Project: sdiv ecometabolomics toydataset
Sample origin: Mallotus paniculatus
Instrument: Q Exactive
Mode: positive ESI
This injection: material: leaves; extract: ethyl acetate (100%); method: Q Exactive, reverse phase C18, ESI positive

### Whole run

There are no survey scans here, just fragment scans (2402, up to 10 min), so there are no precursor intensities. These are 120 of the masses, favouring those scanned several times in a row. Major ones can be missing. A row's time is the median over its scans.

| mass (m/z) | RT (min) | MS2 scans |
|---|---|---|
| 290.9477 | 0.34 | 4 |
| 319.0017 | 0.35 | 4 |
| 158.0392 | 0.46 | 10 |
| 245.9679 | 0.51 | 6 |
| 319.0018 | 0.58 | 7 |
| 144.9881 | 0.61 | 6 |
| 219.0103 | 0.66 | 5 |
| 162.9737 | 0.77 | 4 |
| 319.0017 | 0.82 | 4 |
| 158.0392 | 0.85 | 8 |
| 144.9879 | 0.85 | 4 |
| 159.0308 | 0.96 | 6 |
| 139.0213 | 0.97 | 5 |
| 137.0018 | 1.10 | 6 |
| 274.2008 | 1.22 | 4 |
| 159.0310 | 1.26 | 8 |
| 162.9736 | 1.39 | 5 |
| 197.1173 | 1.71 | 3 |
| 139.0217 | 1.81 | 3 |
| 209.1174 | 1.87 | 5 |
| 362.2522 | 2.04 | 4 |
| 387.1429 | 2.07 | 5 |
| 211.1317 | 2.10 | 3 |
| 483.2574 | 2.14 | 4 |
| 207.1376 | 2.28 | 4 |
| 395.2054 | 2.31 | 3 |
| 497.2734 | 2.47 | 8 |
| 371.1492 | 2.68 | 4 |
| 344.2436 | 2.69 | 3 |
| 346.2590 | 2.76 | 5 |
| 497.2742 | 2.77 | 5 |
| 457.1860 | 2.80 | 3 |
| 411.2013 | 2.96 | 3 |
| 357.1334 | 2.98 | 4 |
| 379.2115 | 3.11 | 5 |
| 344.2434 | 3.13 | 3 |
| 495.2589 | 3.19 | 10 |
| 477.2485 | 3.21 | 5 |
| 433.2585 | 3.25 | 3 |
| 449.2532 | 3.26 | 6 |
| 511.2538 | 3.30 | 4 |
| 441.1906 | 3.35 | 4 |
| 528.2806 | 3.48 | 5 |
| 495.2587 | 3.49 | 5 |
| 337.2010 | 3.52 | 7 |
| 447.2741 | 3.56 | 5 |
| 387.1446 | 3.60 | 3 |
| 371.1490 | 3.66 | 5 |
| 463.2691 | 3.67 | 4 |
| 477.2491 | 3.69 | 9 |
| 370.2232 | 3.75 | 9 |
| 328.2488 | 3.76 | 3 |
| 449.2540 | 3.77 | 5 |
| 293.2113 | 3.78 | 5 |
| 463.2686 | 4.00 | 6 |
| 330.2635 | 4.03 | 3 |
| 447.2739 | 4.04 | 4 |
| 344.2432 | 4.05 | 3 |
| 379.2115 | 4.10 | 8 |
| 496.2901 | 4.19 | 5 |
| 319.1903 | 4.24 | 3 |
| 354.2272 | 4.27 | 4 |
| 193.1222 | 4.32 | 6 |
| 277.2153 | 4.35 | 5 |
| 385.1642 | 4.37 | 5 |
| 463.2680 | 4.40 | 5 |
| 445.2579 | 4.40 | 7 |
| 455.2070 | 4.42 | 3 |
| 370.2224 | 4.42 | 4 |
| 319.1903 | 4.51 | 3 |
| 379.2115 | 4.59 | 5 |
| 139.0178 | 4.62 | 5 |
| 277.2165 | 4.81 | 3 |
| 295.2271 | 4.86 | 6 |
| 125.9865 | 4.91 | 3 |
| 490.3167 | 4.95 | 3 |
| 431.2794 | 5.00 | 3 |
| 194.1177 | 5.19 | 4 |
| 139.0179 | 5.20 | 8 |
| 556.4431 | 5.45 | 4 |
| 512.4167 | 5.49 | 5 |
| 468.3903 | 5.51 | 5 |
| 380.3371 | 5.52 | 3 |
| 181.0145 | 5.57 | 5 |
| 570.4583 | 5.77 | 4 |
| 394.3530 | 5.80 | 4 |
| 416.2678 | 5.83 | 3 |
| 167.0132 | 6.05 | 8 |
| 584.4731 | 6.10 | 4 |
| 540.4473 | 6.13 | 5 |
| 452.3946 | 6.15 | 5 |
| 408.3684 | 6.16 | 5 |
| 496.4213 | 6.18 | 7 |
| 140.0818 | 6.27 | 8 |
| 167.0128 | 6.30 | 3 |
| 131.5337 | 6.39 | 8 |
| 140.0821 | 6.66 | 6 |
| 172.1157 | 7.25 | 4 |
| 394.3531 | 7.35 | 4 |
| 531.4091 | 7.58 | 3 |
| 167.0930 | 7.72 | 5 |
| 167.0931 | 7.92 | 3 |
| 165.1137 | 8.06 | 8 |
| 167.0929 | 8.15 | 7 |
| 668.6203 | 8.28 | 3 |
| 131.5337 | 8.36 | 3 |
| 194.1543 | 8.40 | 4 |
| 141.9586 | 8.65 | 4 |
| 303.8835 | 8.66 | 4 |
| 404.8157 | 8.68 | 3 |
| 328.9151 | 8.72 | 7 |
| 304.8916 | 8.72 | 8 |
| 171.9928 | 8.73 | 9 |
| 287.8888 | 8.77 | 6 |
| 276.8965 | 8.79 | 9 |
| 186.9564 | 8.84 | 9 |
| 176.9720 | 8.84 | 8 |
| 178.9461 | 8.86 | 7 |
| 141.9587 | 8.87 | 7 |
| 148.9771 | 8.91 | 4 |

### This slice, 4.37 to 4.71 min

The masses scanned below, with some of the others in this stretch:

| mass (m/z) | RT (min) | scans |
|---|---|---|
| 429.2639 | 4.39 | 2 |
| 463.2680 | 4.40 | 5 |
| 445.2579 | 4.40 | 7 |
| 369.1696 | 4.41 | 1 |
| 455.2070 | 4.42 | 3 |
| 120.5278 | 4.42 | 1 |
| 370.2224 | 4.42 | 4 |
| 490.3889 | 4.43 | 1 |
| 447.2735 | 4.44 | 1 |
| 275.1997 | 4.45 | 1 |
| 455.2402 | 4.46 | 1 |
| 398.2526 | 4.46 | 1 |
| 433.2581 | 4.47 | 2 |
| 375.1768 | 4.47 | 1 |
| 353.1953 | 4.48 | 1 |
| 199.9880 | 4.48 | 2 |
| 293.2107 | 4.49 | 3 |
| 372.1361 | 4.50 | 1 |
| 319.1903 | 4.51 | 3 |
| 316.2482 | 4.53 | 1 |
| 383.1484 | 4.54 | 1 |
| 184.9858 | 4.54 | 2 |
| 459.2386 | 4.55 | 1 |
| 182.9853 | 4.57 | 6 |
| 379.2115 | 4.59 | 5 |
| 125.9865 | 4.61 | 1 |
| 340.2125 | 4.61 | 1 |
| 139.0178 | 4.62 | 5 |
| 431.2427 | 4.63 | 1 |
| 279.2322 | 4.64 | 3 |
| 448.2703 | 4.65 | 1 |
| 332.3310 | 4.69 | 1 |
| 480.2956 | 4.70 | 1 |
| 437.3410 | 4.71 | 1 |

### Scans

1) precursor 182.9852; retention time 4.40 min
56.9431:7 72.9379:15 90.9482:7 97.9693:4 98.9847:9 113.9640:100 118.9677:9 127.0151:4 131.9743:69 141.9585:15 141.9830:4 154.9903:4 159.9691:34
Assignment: Reads as inorganic or metal-containing ion.

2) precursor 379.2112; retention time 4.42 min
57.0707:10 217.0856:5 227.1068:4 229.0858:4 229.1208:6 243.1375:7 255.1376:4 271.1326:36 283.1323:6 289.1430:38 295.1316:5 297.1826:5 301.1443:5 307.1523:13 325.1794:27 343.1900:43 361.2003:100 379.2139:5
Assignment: C21H31O6+; most likely C21H30O6 as [M+H]+. No structure assigned.
Fragment ions:
  m/z 379.2139 C21H31O6+ (precursor)
  m/z 361.2003 C21H29O5+ (loss of H2O)
  m/z 343.1900 C21H27O4+ (loss of 2 H2O)
  m/z 325.1794 C21H25O3+ (loss of 3 H2O)
  m/z 301.1443 C18H21O4+
  m/z 289.1430 C17H21O4+ (loss of C4H10O2)
  m/z 283.1323 C18H19O3+
  m/z 243.1375 C16H19O2+
  m/z 217.0856 C13H13O3+
  m/z 57.0707 C4H9+

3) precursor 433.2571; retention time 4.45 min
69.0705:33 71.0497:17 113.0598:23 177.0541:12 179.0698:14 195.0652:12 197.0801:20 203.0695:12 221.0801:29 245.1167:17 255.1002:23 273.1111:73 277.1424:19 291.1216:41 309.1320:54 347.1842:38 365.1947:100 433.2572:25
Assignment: C25H37O6+; most likely C25H36O6 as [M+H]+. No structure assigned.
Fragment ions:
  m/z 433.2572 C25H37O6+ (precursor)
  m/z 365.1947 C20H29O6+ (loss of C5H8)
  m/z 347.1842 C20H27O5+ (loss of C5H10O)
  m/z 245.1167 C15H17O3+
  m/z 221.0801 C12H13O4+
  m/z 195.0652 C10H11O4+
  m/z 179.0698 C10H11O3+
  m/z 177.0541 C10H9O3+
  m/z 113.0598 C6H9O2+
  m/z 71.0497 C4H7O+
  m/z 69.0705 C5H9+

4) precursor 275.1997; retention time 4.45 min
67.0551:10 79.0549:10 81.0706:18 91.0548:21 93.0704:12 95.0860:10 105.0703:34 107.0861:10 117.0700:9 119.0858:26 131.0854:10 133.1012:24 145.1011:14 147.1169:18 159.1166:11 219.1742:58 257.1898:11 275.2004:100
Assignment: The ion is C18H27O2+. Likely class: Fatty Acyls.
Fragment ions:
  m/z 275.2004 C18H27O2+ (precursor)
  m/z 257.1898 C18H25O+ (loss of H2O)
  m/z 219.1742 C15H23O+ (loss of C3H4O)
  m/z 159.1166 C12H15+
  m/z 147.1169 C11H15+
  m/z 145.1011 C11H13+
  m/z 133.1012 C10H13+
  m/z 131.0854 C10H11+
  m/z 119.0858 C9H11+
  m/z 117.0700 C9H9+
  m/z 107.0861 C8H11+
  m/z 105.0703 C8H9+
  m/z 95.0860 C7H11+
  m/z 93.0704 C7H9+
  m/z 91.0548 C7H7+
  m/z 81.0706 C6H9+
  m/z 79.0549 C6H7+
  m/z 67.0551 C5H7+

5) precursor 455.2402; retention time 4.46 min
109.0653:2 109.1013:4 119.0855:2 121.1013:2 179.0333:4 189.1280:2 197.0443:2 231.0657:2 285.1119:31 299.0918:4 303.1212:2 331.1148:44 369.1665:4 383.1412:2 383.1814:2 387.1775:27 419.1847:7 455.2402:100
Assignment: Elutes with scan 3, and together they fit one molecule, C25H36O6, as [M+H]+ there and [M+Na]+ here. The ion is then C25H36NaO6+.
Fragment ions:
  m/z 455.2402 C25H36NaO6+ (precursor)
  m/z 387.1775 C20H28NaO6+ (loss of C5H8)
  m/z 369.1665 C20H26NaO5+ (loss of C5H10O)
  m/z 331.1148 C16H20NaO6+
  m/z 303.1212 C15H20NaO5+
  m/z 231.0657 C13H11O4+
  m/z 189.1280 C13H17O+
  m/z 179.0333 C9H7O4+
  m/z 119.0855 C9H11+
  m/z 109.1013 C8H13+

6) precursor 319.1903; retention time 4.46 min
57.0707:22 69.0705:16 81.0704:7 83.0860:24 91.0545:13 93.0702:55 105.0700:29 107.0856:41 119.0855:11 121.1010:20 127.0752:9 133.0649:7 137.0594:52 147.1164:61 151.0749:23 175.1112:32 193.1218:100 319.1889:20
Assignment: The ion is C19H27O4+.
Fragment ions:
  m/z 319.1889 C19H27O4+ (precursor)
  m/z 193.1218 C12H17O2+
  m/z 175.1112 C12H15O+
  m/z 151.0749 C9H11O2+
  m/z 147.1164 C11H15+
  m/z 137.0594 C8H9O2+
  m/z 133.0649 C9H9O+
  m/z 127.0752 C7H11O2+
  m/z 121.1010 C9H13+
  m/z 119.0855 C9H11+
  m/z 107.0856 C8H11+
  m/z 105.0700 C8H9+
  m/z 93.0702 C7H9+
  m/z 91.0545 C7H7+
  m/z 83.0860 C6H11+
  m/z 81.0704 C6H9+
  m/z 69.0705 C5H9+
  m/z 57.0707 C4H9+

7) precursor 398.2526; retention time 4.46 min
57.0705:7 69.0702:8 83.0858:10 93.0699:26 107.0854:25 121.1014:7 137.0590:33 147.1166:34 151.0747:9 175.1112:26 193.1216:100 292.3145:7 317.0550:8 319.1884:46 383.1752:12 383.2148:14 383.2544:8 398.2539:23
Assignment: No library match. No confident formula. Low-mass fragments fit 147.1166 C11H15+, 121.1014 C9H13+, 107.0854 C8H11+, 93.0699 C7H9+, 83.0858 C6H11+, 69.0702 C5H9+, 57.0705 C4H9+.

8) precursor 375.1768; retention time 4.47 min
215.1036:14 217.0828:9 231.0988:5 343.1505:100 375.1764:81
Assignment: C19H28NaO6+; most likely C19H28O6 as [M+Na]+. No structure assigned. This ion alone may not settle the call.
Fragment ions:
  m/z 375.1764 C19H28NaO6+ (precursor)
  m/z 343.1505 C18H24NaO5+ (loss of CH4O)
  m/z 231.0988 C12H16NaO3+
  m/z 217.0828 C11H14NaO3+
  m/z 215.1036 C12H16NaO2+

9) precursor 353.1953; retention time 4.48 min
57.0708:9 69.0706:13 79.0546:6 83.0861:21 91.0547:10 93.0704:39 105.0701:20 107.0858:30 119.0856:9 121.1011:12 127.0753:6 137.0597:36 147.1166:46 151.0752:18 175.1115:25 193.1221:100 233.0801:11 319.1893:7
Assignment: Appears at about the same time as scan 8, and together they fit one molecule, C19H28O6, as [M+Na]+ there and [M+H]+ here. The ion is then C19H29O6+.
Fragment ions:
  m/z 193.1221 C12H17O2+
  m/z 175.1115 C12H15O+
  m/z 151.0752 C9H11O2+
  m/z 147.1166 C11H15+
  m/z 137.0597 C8H9O2+
  m/z 127.0753 C7H11O2+
  m/z 121.1011 C9H13+
  m/z 119.0856 C9H11+
  m/z 107.0858 C8H11+
  m/z 105.0701 C8H9+
  m/z 93.0704 C7H9+
  m/z 91.0547 C7H7+
  m/z 83.0861 C6H11+
  m/z 79.0546 C6H7+
  m/z 69.0706 C5H9+
  m/z 57.0708 C4H9+

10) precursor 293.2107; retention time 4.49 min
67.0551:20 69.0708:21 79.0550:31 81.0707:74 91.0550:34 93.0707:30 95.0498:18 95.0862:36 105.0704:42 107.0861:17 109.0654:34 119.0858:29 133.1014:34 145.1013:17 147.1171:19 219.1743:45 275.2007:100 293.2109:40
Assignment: The ion is C18H29O3+.
Fragment ions:
  m/z 293.2109 C18H29O3+ (precursor)
  m/z 275.2007 C18H27O2+ (loss of H2O)
  m/z 219.1743 C15H23O+ (loss of C3H6O2)
  m/z 147.1171 C11H15+
  m/z 145.1013 C11H13+
  m/z 133.1014 C10H13+
  m/z 119.0858 C9H11+
  m/z 109.0654 C7H9O+
  m/z 107.0861 C8H11+
  m/z 105.0704 C8H9+
  m/z 95.0862 C7H11+
  m/z 95.0498 C6H7O+
  m/z 93.0707 C7H9+
  m/z 91.0550 C7H7+
  m/z 81.0707 C6H9+
  m/z 79.0550 C6H7+
  m/z 69.0708 C5H9+
  m/z 67.0551 C5H7+

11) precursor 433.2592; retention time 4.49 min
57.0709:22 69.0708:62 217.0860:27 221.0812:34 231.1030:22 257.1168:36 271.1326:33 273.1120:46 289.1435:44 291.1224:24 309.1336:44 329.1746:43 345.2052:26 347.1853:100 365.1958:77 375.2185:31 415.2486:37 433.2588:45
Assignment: The ion is C25H37O6+.
Fragment ions:
  m/z 433.2588 C25H37O6+ (precursor)
  m/z 415.2486 C25H35O5+ (loss of H2O)
  m/z 375.2185 C22H31O5+ (loss of C3H6O)
  m/z 365.1958 C20H29O6+ (loss of C5H8)
  m/z 347.1853 C20H27O5+ (loss of C5H10O)
  m/z 345.2052 C21H29O4+ (loss of C4H8O2)
  m/z 329.1746 C20H25O4+
  m/z 309.1336 C16H21O6+
  m/z 291.1224 C16H19O5+
  m/z 289.1435 C17H21O4+
  m/z 273.1120 C16H17O4+
  m/z 271.1326 C17H19O3+
  m/z 257.1168 C16H17O3+
  m/z 231.1030 C14H15O3+
  m/z 221.0812 C12H13O4+
  m/z 217.0860 C13H13O3+
  m/z 69.0708 C5H9+
  m/z 57.0709 C4H9+

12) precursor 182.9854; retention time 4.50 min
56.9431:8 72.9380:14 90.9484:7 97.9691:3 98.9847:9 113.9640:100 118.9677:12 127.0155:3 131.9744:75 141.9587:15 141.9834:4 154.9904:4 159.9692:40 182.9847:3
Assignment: Reads as inorganic or metal-containing ion.

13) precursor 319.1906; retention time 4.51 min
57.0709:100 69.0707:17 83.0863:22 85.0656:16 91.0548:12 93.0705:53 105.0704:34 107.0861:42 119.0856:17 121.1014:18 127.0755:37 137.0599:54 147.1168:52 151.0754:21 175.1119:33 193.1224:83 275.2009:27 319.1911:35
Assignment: The ion is C19H27O4+.
Fragment ions:
  m/z 319.1911 C19H27O4+ (precursor)
  m/z 275.2009 C18H27O2+ (loss of CO2)
  m/z 193.1224 C12H17O2+
  m/z 175.1119 C12H15O+
  m/z 151.0754 C9H11O2+
  m/z 147.1168 C11H15+
  m/z 137.0599 C8H9O2+
  m/z 127.0755 C7H11O2+
  m/z 121.1014 C9H13+
  m/z 119.0856 C9H11+
  m/z 107.0861 C8H11+
  m/z 105.0704 C8H9+
  m/z 93.0705 C7H9+
  m/z 91.0548 C7H7+
  m/z 85.0656 C5H9O+
  m/z 83.0863 C6H11+
  m/z 69.0707 C5H9+
  m/z 57.0709 C4H9+

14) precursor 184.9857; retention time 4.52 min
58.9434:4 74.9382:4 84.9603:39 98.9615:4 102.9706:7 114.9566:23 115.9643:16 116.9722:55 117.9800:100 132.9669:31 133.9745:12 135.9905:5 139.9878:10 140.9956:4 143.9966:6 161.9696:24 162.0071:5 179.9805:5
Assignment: Reads as inorganic or metal-containing ion.

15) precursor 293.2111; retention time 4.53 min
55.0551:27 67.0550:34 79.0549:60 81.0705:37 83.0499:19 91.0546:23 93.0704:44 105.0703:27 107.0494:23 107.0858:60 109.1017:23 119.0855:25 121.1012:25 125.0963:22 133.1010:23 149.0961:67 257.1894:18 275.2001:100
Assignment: The ion is C18H29O3+. Likely class: Fatty Acyls.
Fragment ions:
  m/z 275.2001 C18H27O2+ (loss of H2O)
  m/z 257.1894 C18H25O+ (loss of 2 H2O)
  m/z 149.0961 C10H13O+
  m/z 133.1010 C10H13+
  m/z 125.0963 C8H13O+
  m/z 121.1012 C9H13+
  m/z 119.0855 C9H11+
  m/z 109.1017 C8H13+
  m/z 107.0858 C8H11+
  m/z 107.0494 C7H7O+
  m/z 105.0703 C8H9+
  m/z 93.0704 C7H9+
  m/z 91.0546 C7H7+
  m/z 83.0499 C5H7O+
  m/z 81.0705 C6H9+
  m/z 79.0549 C6H7+
  m/z 67.0550 C5H7+
  m/z 55.0551 C4H7+

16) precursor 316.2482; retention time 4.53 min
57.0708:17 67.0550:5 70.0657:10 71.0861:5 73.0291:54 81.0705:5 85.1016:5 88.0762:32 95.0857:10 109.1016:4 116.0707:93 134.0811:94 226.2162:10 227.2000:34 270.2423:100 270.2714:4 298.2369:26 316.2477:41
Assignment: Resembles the [M+H]+ spectrum of Lauryl diethanolamide (CCCCCCCCCCCC(=O)N(CCO)CCO, m/z 288.2533); the precursor differs by +CO. That gives C17H33NO4 ([M+H]+). The scaffold is a hypothesis.
Fragment ions:
  m/z 316.2477 C17H34NO4+ (precursor)
  m/z 298.2369 C17H32NO3+ (loss of H2O)
  m/z 270.2423 C16H32NO2+ (loss of CH2O2)
  m/z 227.2000 C14H27O2+ (loss of C3H7NO2)
  m/z 226.2162 C14H28NO+ (loss of C3H6O3)
  m/z 134.0811 C5H12NO3+
  m/z 116.0707 C5H10NO2+
  m/z 109.1016 C8H13+
  m/z 95.0857 C7H11+
  m/z 88.0762 C4H10NO+
  m/z 85.1016 C6H13+
  m/z 81.0705 C6H9+
  m/z 73.0291 C3H5O2+
  m/z 71.0861 C5H11+
  m/z 70.0657 C4H8N+
  m/z 67.0550 C5H7+
  m/z 57.0708 C4H9+

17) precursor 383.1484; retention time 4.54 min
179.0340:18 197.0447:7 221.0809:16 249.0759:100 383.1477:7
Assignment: Best ion formula, uncertain: C22H23O6+.
Fragment ions:
  m/z 383.1477 C22H23O6+ (precursor)
  m/z 249.0759 C13H13O5+
  m/z 221.0809 C12H13O4+
  m/z 197.0447 C9H9O5+
  m/z 179.0340 C9H7O4+

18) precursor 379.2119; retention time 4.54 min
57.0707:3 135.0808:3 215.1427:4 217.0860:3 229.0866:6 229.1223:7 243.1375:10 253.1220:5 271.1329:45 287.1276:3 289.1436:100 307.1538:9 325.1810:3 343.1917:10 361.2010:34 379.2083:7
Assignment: C21H31O6+; most likely C21H30O6 as [M+H]+. No structure assigned.
Fragment ions:
  m/z 379.2083 C21H31O6+ (precursor)
  m/z 361.2010 C21H29O5+ (loss of H2O)
  m/z 343.1917 C21H27O4+ (loss of 2 H2O)
  m/z 307.1538 C17H23O5+ (loss of C4H8O)
  m/z 289.1436 C17H21O4+ (loss of C4H10O2)
  m/z 243.1375 C16H19O2+
  m/z 229.1223 C15H17O2+
  m/z 215.1427 C15H19O+

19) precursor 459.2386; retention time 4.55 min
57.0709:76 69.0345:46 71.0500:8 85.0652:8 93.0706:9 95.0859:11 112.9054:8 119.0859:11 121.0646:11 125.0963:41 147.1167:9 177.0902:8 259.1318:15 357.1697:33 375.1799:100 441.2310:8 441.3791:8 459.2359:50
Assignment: Best ion formula, uncertain: C26H35O7+.
Fragment ions:
  m/z 459.2359 C26H35O7+ (precursor)
  m/z 441.2310 C26H33O6+ (loss of H2O)
  m/z 375.1799 C21H27O6+ (loss of C5H8O)
  m/z 357.1697 C21H25O5+
  m/z 147.1167 C11H15+
  m/z 125.0963 C8H13O+
  m/z 121.0646 C8H9O+
  m/z 119.0859 C9H11+
  m/z 95.0859 C7H11+
  m/z 93.0706 C7H9+
  m/z 85.0652 C5H9O+
  m/z 71.0500 C4H7O+
  m/z 69.0345 C4H5O+
  m/z 57.0709 C4H9+

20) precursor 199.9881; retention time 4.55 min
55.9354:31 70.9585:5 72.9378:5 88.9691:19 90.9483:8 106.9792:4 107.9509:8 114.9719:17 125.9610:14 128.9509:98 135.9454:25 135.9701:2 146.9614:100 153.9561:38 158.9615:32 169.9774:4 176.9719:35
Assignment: Reads as inorganic or metal-containing ion.

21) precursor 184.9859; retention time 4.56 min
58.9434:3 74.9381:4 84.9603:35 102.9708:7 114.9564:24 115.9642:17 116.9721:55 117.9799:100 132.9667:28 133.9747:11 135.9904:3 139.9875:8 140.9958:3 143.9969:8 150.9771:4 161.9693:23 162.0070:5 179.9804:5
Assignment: Reads as inorganic or metal-containing ion.

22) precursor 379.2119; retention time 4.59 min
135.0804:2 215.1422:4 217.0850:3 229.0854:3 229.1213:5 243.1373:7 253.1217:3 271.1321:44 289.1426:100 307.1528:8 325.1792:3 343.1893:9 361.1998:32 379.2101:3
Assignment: C21H31O6+; most likely C21H30O6 as [M+H]+. No structure assigned.
Fragment ions:
  m/z 379.2101 C21H31O6+ (precursor)
  m/z 361.1998 C21H29O5+ (loss of H2O)
  m/z 343.1893 C21H27O4+ (loss of 2 H2O)
  m/z 289.1426 C17H21O4+ (loss of C4H10O2)
  m/z 243.1373 C16H19O2+

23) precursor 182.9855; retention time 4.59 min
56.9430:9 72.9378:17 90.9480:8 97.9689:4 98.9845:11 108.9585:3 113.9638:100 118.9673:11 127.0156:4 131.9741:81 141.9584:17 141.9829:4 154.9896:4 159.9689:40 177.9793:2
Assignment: Reads as inorganic or metal-containing ion.

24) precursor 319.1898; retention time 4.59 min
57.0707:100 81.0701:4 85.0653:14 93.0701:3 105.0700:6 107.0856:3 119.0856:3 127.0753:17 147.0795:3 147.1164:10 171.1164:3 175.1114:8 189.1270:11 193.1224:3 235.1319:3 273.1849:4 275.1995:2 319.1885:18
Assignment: C19H27O4+; most likely C19H26O4 as [M+H]+. No structure assigned.
Fragment ions:
  m/z 319.1885 C19H27O4+ (precursor)
  m/z 189.1270 C13H17O+
  m/z 175.1114 C12H15O+
  m/z 147.1164 C11H15+
  m/z 127.0753 C7H11O2+
  m/z 105.0700 C8H9+
  m/z 85.0653 C5H9O+
  m/z 57.0707 C4H9+

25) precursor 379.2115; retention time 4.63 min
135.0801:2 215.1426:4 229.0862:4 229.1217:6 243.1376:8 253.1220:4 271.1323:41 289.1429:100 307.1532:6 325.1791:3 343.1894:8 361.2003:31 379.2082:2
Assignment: C21H31O6+; most likely C21H30O6 as [M+H]+. No structure assigned.
Fragment ions:
  m/z 379.2082 C21H31O6+ (precursor)
  m/z 361.2003 C21H29O5+ (loss of H2O)
  m/z 343.1894 C21H27O4+ (loss of 2 H2O)
  m/z 307.1532 C17H23O5+ (loss of C4H8O)
  m/z 289.1429 C17H21O4+ (loss of C4H10O2)
  m/z 243.1376 C16H19O2+
  m/z 229.1217 C15H17O2+

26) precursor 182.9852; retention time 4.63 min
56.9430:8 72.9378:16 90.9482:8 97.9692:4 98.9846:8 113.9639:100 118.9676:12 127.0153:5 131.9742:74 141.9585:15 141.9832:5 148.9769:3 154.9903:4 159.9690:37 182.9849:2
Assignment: Reads as inorganic or metal-containing ion.

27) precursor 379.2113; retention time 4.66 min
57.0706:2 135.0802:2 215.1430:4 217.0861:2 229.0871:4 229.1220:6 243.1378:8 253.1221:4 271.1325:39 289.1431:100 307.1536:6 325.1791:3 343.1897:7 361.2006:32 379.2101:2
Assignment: C21H31O6+; most likely C21H30O6 as [M+H]+. No structure assigned.
Fragment ions:
  m/z 379.2101 C21H31O6+ (precursor)
  m/z 361.2006 C21H29O5+ (loss of H2O)
  m/z 343.1897 C21H27O4+ (loss of 2 H2O)
  m/z 307.1536 C17H23O5+ (loss of C4H8O)
  m/z 289.1431 C17H21O4+ (loss of C4H10O2)
  m/z 243.1378 C16H19O2+
  m/z 229.1220 C15H17O2+
  m/z 215.1430 C15H19O+

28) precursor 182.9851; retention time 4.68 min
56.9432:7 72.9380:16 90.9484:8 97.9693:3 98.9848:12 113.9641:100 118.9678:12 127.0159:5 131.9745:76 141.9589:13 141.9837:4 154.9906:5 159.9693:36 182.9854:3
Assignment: Reads as inorganic or metal-containing ion.

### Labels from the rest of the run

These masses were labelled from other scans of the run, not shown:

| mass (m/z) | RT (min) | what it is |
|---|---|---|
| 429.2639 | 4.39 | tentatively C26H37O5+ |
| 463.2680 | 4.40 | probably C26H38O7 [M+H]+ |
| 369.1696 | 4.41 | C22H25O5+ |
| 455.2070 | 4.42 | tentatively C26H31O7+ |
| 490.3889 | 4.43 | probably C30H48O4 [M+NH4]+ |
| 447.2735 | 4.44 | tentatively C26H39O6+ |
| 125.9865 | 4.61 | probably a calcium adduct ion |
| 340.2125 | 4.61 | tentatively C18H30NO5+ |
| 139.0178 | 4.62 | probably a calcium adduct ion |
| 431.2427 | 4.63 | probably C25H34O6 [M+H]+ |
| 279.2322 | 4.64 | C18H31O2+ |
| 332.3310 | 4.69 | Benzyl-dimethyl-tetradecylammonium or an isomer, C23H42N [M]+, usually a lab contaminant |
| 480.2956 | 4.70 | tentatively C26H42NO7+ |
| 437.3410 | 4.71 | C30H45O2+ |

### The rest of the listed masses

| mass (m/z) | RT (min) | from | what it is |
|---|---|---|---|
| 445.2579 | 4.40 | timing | probably [M+H-H2O]+ of the molecule that gives 463.2680 (C26H38O7) |
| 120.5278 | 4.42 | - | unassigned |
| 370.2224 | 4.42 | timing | probably [M+NH4]+ of the molecule that gives 353.1953 (C19H28O6) |
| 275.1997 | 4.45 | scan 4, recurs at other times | C18H27O2+ (perhaps background, or a peak's tail) |
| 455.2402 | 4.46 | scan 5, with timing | probably [M+Na]+ of the molecule that gives 433.2581 (C25H36O6) |
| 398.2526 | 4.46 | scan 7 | unassigned |
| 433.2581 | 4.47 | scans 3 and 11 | probably C25H36O6 [M+H]+ |
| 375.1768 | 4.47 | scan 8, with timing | probably [M+Na]+ of the molecule that gives 353.1953 (C19H28O6) |
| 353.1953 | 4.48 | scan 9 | probably C19H28O6 [M+H]+ |
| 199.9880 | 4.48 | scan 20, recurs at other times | probably an inorganic or metal-containing ion (perhaps background, or a peak's tail) |
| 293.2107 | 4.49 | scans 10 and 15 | C18H29O3+ |
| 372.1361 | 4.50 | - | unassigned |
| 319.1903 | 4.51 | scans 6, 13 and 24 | probably C19H26O4 [M+H]+ |
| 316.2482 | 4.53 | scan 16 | probably C17H33NO4 [M+H]+ |
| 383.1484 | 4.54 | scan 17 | tentatively C22H23O6+ |
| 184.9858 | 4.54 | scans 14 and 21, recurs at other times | probably an inorganic or metal-containing ion (perhaps background, or a peak's tail) |
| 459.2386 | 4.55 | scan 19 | tentatively C26H35O7+ |
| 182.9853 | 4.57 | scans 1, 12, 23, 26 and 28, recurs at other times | probably an inorganic or metal-containing ion (perhaps background, or a peak's tail) |
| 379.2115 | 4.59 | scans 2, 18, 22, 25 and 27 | probably C21H30O6 [M+H]+ |
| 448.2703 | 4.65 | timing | probably [M+NH4]+ of the molecule that gives 431.2427 (C25H34O6) |

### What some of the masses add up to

- At 4.40 min, 2 masses probably come from one molecule, C26H38O7: 463.2680 [M+H]+ and 445.2579 [M+H-H2O]+.
- At 4.47 min, 2 masses probably come from one molecule, C25H36O6: 433.2581 [M+H]+ and 455.2402 [M+Na]+.
- At 4.48 min, 3 masses probably come from one molecule, C19H28O6: 353.1953 [M+H]+, 375.1768 [M+Na]+ and 370.2224 [M+NH4]+.
- At 4.63 min, 2 masses probably come from one molecule, C25H34O6: 431.2427 [M+H]+ and 448.2703 [M+NH4]+.